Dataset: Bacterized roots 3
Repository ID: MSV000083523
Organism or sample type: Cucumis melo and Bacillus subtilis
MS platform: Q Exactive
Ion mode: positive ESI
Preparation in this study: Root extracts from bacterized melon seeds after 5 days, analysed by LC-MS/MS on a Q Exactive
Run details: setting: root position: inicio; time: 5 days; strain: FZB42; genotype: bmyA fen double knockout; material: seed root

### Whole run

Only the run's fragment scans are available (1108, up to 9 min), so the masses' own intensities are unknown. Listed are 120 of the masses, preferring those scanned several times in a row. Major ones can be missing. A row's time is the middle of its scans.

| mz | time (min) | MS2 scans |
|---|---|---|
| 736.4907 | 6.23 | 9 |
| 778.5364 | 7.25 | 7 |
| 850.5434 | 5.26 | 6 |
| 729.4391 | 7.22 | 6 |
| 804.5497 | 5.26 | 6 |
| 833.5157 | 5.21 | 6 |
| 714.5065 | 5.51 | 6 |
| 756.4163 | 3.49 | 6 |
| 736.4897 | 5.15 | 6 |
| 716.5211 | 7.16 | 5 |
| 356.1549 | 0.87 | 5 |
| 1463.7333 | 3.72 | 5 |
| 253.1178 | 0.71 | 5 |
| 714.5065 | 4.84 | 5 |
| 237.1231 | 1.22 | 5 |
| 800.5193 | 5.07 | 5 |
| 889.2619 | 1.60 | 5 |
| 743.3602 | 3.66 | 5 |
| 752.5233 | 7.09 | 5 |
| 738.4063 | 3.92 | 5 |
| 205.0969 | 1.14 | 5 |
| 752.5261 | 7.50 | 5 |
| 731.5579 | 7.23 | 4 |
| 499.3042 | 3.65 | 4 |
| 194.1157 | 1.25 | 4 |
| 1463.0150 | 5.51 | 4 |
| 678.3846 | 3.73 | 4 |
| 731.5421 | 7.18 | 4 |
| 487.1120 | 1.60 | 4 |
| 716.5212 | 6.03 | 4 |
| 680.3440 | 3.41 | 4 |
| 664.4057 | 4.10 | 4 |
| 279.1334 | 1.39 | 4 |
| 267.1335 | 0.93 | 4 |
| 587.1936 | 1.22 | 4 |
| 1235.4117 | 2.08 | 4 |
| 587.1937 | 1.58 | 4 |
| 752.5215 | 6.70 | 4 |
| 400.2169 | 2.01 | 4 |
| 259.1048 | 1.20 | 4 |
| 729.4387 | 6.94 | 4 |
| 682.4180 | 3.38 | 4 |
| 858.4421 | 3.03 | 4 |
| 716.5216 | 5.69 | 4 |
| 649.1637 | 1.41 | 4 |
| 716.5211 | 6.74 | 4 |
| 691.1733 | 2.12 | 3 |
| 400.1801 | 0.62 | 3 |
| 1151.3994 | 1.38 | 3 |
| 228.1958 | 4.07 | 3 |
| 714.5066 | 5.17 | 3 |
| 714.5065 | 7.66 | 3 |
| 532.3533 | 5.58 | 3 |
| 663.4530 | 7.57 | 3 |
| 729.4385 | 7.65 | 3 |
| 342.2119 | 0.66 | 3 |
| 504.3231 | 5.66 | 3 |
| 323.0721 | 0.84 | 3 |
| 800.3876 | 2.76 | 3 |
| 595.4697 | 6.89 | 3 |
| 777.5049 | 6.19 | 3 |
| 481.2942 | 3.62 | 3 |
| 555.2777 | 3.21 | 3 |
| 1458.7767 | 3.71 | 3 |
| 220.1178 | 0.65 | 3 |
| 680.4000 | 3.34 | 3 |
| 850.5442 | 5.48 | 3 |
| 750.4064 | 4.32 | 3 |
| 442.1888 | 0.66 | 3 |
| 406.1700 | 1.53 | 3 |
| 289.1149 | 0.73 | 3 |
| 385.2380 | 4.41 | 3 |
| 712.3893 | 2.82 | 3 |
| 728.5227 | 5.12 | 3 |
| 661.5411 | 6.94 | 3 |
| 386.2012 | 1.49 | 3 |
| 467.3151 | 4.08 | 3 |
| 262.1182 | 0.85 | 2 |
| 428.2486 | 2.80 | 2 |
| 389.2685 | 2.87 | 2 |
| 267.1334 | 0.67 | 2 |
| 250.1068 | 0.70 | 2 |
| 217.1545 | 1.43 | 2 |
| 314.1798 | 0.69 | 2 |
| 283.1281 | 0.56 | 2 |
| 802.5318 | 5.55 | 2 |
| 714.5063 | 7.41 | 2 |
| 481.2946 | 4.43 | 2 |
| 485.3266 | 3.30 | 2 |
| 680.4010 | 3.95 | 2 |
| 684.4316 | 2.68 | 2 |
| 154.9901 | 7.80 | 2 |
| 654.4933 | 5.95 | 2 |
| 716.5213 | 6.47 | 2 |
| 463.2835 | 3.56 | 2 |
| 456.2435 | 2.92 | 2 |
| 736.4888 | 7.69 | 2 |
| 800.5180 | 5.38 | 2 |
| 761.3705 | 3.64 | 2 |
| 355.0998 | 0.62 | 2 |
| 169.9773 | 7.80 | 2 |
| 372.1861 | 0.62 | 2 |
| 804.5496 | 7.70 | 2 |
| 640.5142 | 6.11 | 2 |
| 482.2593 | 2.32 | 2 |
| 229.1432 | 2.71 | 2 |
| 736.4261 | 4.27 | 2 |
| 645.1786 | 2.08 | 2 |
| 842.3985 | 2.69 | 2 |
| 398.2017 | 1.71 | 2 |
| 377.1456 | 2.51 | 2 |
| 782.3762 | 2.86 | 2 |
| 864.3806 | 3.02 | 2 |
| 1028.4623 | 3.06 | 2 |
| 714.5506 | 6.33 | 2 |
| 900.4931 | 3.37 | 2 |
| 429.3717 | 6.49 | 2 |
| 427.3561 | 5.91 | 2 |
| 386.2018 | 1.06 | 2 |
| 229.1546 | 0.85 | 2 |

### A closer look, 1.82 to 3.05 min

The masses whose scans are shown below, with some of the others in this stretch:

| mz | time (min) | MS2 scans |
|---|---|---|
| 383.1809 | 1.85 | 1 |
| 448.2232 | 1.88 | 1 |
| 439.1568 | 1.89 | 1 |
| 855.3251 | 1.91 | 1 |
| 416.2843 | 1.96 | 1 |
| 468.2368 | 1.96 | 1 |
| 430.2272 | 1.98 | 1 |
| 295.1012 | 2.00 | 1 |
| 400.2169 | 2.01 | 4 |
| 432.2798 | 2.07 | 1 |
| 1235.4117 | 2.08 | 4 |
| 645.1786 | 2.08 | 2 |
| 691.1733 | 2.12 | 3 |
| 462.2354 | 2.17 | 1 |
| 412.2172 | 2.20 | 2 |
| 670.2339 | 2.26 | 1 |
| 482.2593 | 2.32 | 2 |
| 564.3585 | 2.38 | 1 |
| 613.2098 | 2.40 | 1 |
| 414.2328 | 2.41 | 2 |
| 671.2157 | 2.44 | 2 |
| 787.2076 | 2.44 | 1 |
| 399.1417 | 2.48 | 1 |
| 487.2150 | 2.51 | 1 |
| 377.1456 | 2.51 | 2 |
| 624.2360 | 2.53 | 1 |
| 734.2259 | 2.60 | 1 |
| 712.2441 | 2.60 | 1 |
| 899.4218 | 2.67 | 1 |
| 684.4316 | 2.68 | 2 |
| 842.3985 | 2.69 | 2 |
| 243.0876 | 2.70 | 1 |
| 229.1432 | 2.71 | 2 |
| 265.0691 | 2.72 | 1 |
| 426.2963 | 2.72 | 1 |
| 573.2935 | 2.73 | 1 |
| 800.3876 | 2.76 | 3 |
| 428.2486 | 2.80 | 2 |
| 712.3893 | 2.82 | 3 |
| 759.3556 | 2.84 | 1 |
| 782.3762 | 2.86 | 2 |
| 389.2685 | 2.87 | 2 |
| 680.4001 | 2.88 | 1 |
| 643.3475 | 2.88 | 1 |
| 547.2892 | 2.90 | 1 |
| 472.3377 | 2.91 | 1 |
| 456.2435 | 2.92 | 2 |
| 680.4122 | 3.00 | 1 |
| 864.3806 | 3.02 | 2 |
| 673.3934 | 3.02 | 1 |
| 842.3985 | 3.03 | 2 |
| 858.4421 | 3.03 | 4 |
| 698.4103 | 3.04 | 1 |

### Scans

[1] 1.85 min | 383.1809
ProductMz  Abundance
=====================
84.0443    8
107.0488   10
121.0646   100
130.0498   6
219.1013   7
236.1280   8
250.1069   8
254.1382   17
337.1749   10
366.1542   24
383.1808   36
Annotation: Ion C18H27N2O7+, likely [M+H]+ of C18H26N2O7; structure open. (p = 0.87).
Assigned peaks: 383.1808: C18H27N2O7+ precursor; 366.1542: C18H24NO7+ (NH3 lost); 337.1749: C17H25N2O5+ (CH2O2 lost); 254.1382: C13H20NO4+; 250.1069: C13H16NO4+; 236.1280: C13H18NO3+; 219.1013: C13H15O3+; 130.0498: C5H8NO3+; 121.0646: C8H9O+; 107.0488: C7H7O+; 84.0443: C4H6NO+

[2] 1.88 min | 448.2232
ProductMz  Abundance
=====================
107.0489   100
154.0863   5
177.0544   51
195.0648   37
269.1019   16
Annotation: By mass alone: 154.0863 C8H12NO2+, 107.0489 C7H7O+.

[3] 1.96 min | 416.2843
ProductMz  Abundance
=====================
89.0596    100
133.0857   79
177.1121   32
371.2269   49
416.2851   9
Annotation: Ion C18H42NO9+, likely [M+NH4]+ of C18H38O9; structure open. (p = 0.84).
Ranked candidates for C18H38O9 [M+NH4]+: 3,6,9,12,15,18,21,24-octaoxahexacosan-1-ol, CCOCCOCCOCCOCCOCCOCCOCCOCCO: 41%; none of these: 59%
Assigned peaks: 416.2851: C18H42NO9+ precursor; 371.2269: C16H35O9+ (C2H7N lost); 177.1121: C8H17O4+; 133.0857: C6H13O3+; 89.0596: C4H9O2+

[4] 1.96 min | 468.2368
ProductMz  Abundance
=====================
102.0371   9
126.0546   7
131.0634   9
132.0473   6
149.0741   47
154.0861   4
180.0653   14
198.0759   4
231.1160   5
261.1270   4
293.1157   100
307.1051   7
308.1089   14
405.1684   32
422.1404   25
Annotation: Candidate ion formulas, none certain: C19H38N3O8S+, score 0.50.

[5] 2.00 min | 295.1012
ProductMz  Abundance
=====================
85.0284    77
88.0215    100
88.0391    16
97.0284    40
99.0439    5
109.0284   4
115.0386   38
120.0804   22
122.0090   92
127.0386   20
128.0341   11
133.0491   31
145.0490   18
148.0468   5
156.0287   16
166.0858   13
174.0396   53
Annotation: Losses from the precursor: C6H10O5 to 133.0491, C6H12O6 to 115.0386. By mass alone: 128.0341 C5H6NO3+, 115.0386 C5H7O3+, 99.0439 C5H7O2+, 97.0284 C5H5O2+, 88.0391 C3H6NO2+, 85.0284 C4H5O2+.

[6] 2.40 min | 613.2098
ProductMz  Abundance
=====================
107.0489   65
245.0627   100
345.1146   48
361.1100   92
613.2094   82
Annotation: Ion formula probably C26H38NaO15+. (p = 0.56).
Assigned peaks: 613.2094: C26H38NaO15+ precursor; 361.1100: C13H22NaO10+; 345.1146: C13H22NaO9+; 245.0627: C8H14NaO7+; 107.0489: C7H7O+

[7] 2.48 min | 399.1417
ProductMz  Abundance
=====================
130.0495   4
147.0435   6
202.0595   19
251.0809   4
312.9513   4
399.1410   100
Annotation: Ion formula probably C20H24NaO7+. (p = 0.68).
Ranked candidates for C20H24O7 [M+Na]+: COc1cc(C(O)C(CO)Oc2ccc(C=CCO)cc2OC)ccc1O: 25%; none of these: 75%
Assigned peaks: 399.1410: C20H24NaO7+ precursor; 202.0595: C10H11NaO3+•; 147.0435: C9H7O2+

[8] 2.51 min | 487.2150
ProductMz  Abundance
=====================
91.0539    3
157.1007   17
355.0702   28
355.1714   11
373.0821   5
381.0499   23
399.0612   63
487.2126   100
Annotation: Ion formula probably C21H36NaO11+. Another ion of the same compound would help confirm this.

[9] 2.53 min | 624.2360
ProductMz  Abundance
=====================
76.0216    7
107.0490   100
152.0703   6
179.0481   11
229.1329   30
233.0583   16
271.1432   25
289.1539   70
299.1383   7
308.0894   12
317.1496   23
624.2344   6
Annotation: Candidate ion formulas, none certain: C32H38N3O8S+, score 0.23. By mass alone: 107.0490 C7H7O+.

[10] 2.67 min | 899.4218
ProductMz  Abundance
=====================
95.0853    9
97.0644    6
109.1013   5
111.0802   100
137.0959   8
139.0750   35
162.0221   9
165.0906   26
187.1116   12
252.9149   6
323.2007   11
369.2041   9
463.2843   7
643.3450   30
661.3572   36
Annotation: By mass alone: 137.0959 C9H13O+, 111.0802 C7H11O+, 109.1013 C8H13+, 95.0853 C7H11+.

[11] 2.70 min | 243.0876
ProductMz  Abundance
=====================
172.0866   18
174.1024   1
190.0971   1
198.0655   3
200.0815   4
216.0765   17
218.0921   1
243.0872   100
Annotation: Putatively lumichrome (C12H10N4O2, [M+H]+): Cc1cc2nc3nc(O)nc(O)c3nc2cc1C. Belongs to Pteridines and derivatives.
Assigned peaks: 243.0872: C12H11N4O2+ precursor; 216.0765: C11H10N3O2+ (HCN lost); 200.0815: C11H10N3O+ (HNCO lost); 198.0655: C11H8N3O+ (CH3NO lost); 172.0866: C10H10N3+ (C2HNO2 lost)

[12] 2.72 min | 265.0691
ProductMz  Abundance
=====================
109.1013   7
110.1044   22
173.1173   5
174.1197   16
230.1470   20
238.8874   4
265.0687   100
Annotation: Appears at about the same time as scan 11, and the two masses fit one molecule, C12H10N4O2, as [M+H]+ there and [M+Na]+ here. So this ion is probably C12H10N4NaO2+.

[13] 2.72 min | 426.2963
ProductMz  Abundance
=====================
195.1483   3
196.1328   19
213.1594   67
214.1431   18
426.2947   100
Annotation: Candidate ion formulas, none certain: C22H40N3O5+, score 0.65. The first would be C22H39N3O5 as [M+H]+. Assuming C22H40N3O5+: assigned ions: 214.1431 C11H20NO3+, 213.1594 C11H21N2O2+, 196.1328 C11H18NO2+, 195.1483 C11H19N2O+.

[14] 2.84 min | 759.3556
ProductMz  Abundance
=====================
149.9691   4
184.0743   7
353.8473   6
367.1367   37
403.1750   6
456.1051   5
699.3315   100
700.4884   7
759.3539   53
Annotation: Ion formula probably C38H56NaO14+. (p = 0.79). Class: Steroids and steroid derivatives.
Assigned peaks: 759.3539: C38H56NaO14+ precursor; 699.3315: C36H52NaO12+ (C2H4O2 lost); 403.1750: C22H27O7+

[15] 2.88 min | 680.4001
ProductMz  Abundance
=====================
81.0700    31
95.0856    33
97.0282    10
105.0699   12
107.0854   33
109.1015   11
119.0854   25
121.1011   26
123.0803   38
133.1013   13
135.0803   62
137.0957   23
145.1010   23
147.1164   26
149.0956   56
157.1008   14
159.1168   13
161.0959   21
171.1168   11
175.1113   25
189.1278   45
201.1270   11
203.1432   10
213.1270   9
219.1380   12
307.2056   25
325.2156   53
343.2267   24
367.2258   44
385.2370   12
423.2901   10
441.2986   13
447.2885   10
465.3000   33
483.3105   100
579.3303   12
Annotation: Ion C36H58NO11+, likely [M+NH4]+ of C36H54O11; structure open. (p = 0.97). Class: Steroids and steroid derivatives.
Assigned peaks: 579.3303: C35H47O7+; 483.3105: C30H43O5+; 441.2986: C28H41O4+; 423.2901: C28H39O3+; 385.2370: C24H33O4+; 367.2258: C24H31O3+; 343.2267: C22H31O3+; 325.2156: C22H29O2+; 307.2056: C22H27O+; 219.1380: C14H19O2+; 213.1270: C15H17O+; 203.1432: C14H19O+; 201.1270: C14H17O+; 189.1278: C13H17O+; 175.1113: C12H15O+; 171.1168: C13H15+; 161.0959: C11H13O+; 159.1168: C12H15+; 157.1008: C12H13+; 149.0956: C10H13O+; 147.1164: C11H15+; 145.1010: C11H13+; 137.0957: C9H13O+; 135.0803: C9H11O+; 133.1013: C10H13+; 123.0803: C8H11O+; 121.1011: C9H13+; 119.0854: C9H11+; 109.1015: C8H13+; 107.0854: C8H11+; 105.0699: C8H9+; 97.0282: C5H5O2+; 95.0856: C7H11+; 81.0700: C6H9+

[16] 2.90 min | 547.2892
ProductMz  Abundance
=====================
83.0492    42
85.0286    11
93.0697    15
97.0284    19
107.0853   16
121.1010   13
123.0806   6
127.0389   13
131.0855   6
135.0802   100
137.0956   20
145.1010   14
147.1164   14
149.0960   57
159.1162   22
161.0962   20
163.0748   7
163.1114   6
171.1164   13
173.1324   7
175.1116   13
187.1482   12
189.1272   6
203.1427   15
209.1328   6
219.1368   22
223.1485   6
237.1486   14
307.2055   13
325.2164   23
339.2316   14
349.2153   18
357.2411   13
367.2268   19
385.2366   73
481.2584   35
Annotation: Composition C30H43O9+; not identified further. (p = 0.97). Class: Steroids and steroid derivatives.
Assigned peaks: 481.2584: C29H37O6+; 385.2366: C24H33O4+; 367.2268: C24H31O3+; 357.2411: C23H33O3+; 349.2153: C24H29O2+; 339.2316: C23H31O2+; 325.2164: C22H29O2+; 307.2055: C22H27O+; 237.1486: C14H21O3+; 223.1485: C17H19+; 219.1368: C14H19O2+; 209.1328: C16H17+; 203.1427: C14H19O+; 189.1272: C13H17O+; 187.1482: C14H19+; 175.1116: C12H15O+; 173.1324: C13H17+; 171.1164: C13H15+; 163.1114: C11H15O+; 163.0748: C10H11O2+; 161.0962: C11H13O+; 159.1162: C12H15+; 149.0960: C10H13O+; 147.1164: C11H15+; 145.1010: C11H13+; 137.0956: C9H13O+; 135.0802: C9H11O+; 131.0855: C10H11+; 127.0389: C6H7O3+; 123.0806: C8H11O+; 121.1010: C9H13+; 107.0853: C8H11+; 97.0284: C5H5O2+; 93.0697: C7H9+; 85.0286: C4H5O2+; 83.0492: C5H7O+

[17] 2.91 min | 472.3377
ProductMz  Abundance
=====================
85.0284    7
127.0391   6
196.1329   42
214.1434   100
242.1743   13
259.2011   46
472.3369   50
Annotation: Composition C24H46N3O6+; not identified further. (p = 0.96).
Assigned peaks: 472.3369: C24H46N3O6+ precursor; 259.2011: C13H27N2O3+; 242.1743: C13H24NO3+; 214.1434: C11H20NO3+; 196.1329: C11H18NO2+; 127.0391: C6H7O3+; 85.0284: C4H5O2+

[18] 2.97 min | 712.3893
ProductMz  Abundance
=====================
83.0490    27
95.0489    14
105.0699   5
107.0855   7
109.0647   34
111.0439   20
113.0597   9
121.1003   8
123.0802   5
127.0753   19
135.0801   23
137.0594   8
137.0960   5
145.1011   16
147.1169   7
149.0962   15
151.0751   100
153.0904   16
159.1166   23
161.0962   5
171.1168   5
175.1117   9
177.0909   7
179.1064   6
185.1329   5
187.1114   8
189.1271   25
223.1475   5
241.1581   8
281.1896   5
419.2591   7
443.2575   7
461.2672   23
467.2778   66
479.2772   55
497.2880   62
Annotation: Ion C36H58NO13+, likely [M+NH4]+ of C36H54O13; structure open. This scan alone may not settle the call. (p = 0.82).
Assigned peaks: 281.1896: C20H25O+; 241.1581: C17H21O+; 223.1475: C17H19+; 189.1271: C13H17O+; 187.1114: C13H15O+; 185.1329: C14H17+; 179.1064: C11H15O2+; 177.0909: C11H13O2+; 175.1117: C12H15O+; 171.1168: C13H15+; 161.0962: C11H13O+; 159.1166: C12H15+; 153.0904: C9H13O2+; 151.0751: C9H11O2+; 149.0962: C10H13O+; 147.1169: C11H15+; 145.1011: C11H13+; 137.0960: C9H13O+; 137.0594: C8H9O2+; 135.0801: C9H11O+; 127.0753: C7H11O2+; 123.0802: C8H11O+; 121.1003: C9H13+; 113.0597: C6H9O2+; 111.0439: C6H7O2+; 109.0647: C7H9O+; 107.0855: C8H11+; 105.0699: C8H9+; 95.0489: C6H7O+; 83.0490: C5H7O+

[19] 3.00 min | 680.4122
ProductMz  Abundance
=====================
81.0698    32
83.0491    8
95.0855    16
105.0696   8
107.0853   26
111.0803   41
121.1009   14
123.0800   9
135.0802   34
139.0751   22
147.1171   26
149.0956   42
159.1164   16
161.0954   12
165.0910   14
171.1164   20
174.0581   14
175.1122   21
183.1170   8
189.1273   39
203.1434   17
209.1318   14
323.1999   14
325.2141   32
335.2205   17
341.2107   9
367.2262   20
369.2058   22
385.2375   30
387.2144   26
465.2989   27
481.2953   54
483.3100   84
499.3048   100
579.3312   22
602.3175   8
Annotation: Candidate ion formulas, none certain: C38H59NNaO8+, score 0.14. By mass alone: 171.1164 C13H15+, 159.1164 C12H15+, 147.1171 C11H15+, 135.0802 C9H11O+, 121.1009 C9H13+, 111.0803 C7H11O+, 107.0853 C8H11+, 105.0696 C8H9+, 95.0855 C7H11+, 83.0491 C5H7O+, 81.0698 C6H9+.

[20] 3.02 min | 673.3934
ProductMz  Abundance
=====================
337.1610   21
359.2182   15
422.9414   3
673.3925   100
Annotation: Ion formula probably C36H58NaO10+. This scan alone may not settle the call. (p = 0.73).
Assigned peaks: 673.3925: C36H58NaO10+ precursor; 359.2182: C20H32NaO4+; 337.1610: C16H26NaO6+

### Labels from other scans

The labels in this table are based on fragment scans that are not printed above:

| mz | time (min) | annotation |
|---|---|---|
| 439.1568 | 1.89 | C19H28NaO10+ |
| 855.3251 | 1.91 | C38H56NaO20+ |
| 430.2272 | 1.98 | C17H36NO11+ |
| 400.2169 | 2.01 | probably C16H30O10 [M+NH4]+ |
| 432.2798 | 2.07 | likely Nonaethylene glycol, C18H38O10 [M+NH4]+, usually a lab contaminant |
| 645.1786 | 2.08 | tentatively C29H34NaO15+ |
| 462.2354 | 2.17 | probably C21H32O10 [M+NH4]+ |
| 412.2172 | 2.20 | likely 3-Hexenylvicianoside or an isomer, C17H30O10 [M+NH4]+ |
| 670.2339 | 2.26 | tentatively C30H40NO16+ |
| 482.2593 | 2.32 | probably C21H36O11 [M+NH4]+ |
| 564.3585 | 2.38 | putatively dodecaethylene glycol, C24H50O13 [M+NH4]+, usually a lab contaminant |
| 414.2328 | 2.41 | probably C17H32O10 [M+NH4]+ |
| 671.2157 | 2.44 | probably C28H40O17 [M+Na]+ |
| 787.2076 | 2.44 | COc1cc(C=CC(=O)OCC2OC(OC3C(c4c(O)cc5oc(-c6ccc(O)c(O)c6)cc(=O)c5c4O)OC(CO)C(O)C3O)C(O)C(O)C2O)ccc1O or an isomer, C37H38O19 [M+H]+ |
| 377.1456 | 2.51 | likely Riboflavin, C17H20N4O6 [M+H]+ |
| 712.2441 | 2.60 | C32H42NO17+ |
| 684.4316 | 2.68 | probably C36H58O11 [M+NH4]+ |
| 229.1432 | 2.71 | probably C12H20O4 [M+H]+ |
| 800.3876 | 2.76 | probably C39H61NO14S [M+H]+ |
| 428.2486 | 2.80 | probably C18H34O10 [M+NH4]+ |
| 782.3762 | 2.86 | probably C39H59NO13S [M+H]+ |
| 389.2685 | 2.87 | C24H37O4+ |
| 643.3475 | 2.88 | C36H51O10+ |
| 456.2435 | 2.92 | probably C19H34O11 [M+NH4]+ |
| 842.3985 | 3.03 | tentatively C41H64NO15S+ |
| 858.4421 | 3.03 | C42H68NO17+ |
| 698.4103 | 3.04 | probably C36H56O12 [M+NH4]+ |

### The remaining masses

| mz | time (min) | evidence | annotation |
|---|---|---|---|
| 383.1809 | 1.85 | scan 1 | probably C18H26N2O7 [M+H]+ |
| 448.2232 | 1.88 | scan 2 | unknown |
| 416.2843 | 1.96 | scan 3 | probably C18H38O9 [M+NH4]+ |
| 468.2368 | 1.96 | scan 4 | unknown |
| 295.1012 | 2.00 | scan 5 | unknown |
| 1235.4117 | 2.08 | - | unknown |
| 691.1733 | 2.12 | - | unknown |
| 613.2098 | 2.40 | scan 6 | tentatively C26H38NaO15+ |
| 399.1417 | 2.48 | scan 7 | tentatively C20H24NaO7+ |
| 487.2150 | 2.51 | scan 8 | tentatively C21H36NaO11+ |
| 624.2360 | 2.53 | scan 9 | unknown |
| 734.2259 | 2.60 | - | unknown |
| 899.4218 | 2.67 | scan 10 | unknown |
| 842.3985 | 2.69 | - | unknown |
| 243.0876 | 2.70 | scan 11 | putatively lumichrome, C12H10N4O2 [M+H]+ |
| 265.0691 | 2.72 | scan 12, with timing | probably [M+Na]+ of the molecule that gives 243.0876 (putatively lumichrome) |
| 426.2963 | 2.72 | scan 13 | unknown |
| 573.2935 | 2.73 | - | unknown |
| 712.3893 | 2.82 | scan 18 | probably C36H54O13 [M+NH4]+ |
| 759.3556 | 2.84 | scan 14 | tentatively C38H56NaO14+ |
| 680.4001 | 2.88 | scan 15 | probably C36H54O11 [M+NH4]+ |
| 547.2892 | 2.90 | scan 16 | C30H43O9+ |
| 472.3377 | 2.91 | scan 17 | C24H46N3O6+ |
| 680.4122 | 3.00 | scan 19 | unknown |
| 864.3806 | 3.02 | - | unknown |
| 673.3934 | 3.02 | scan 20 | tentatively C36H58NaO10+ |

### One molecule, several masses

- At 2.70 min, 2 masses probably come from one molecule, putatively lumichrome (C12H10N4O2): 243.0876 [M+H]+ and 265.0691 [M+Na]+.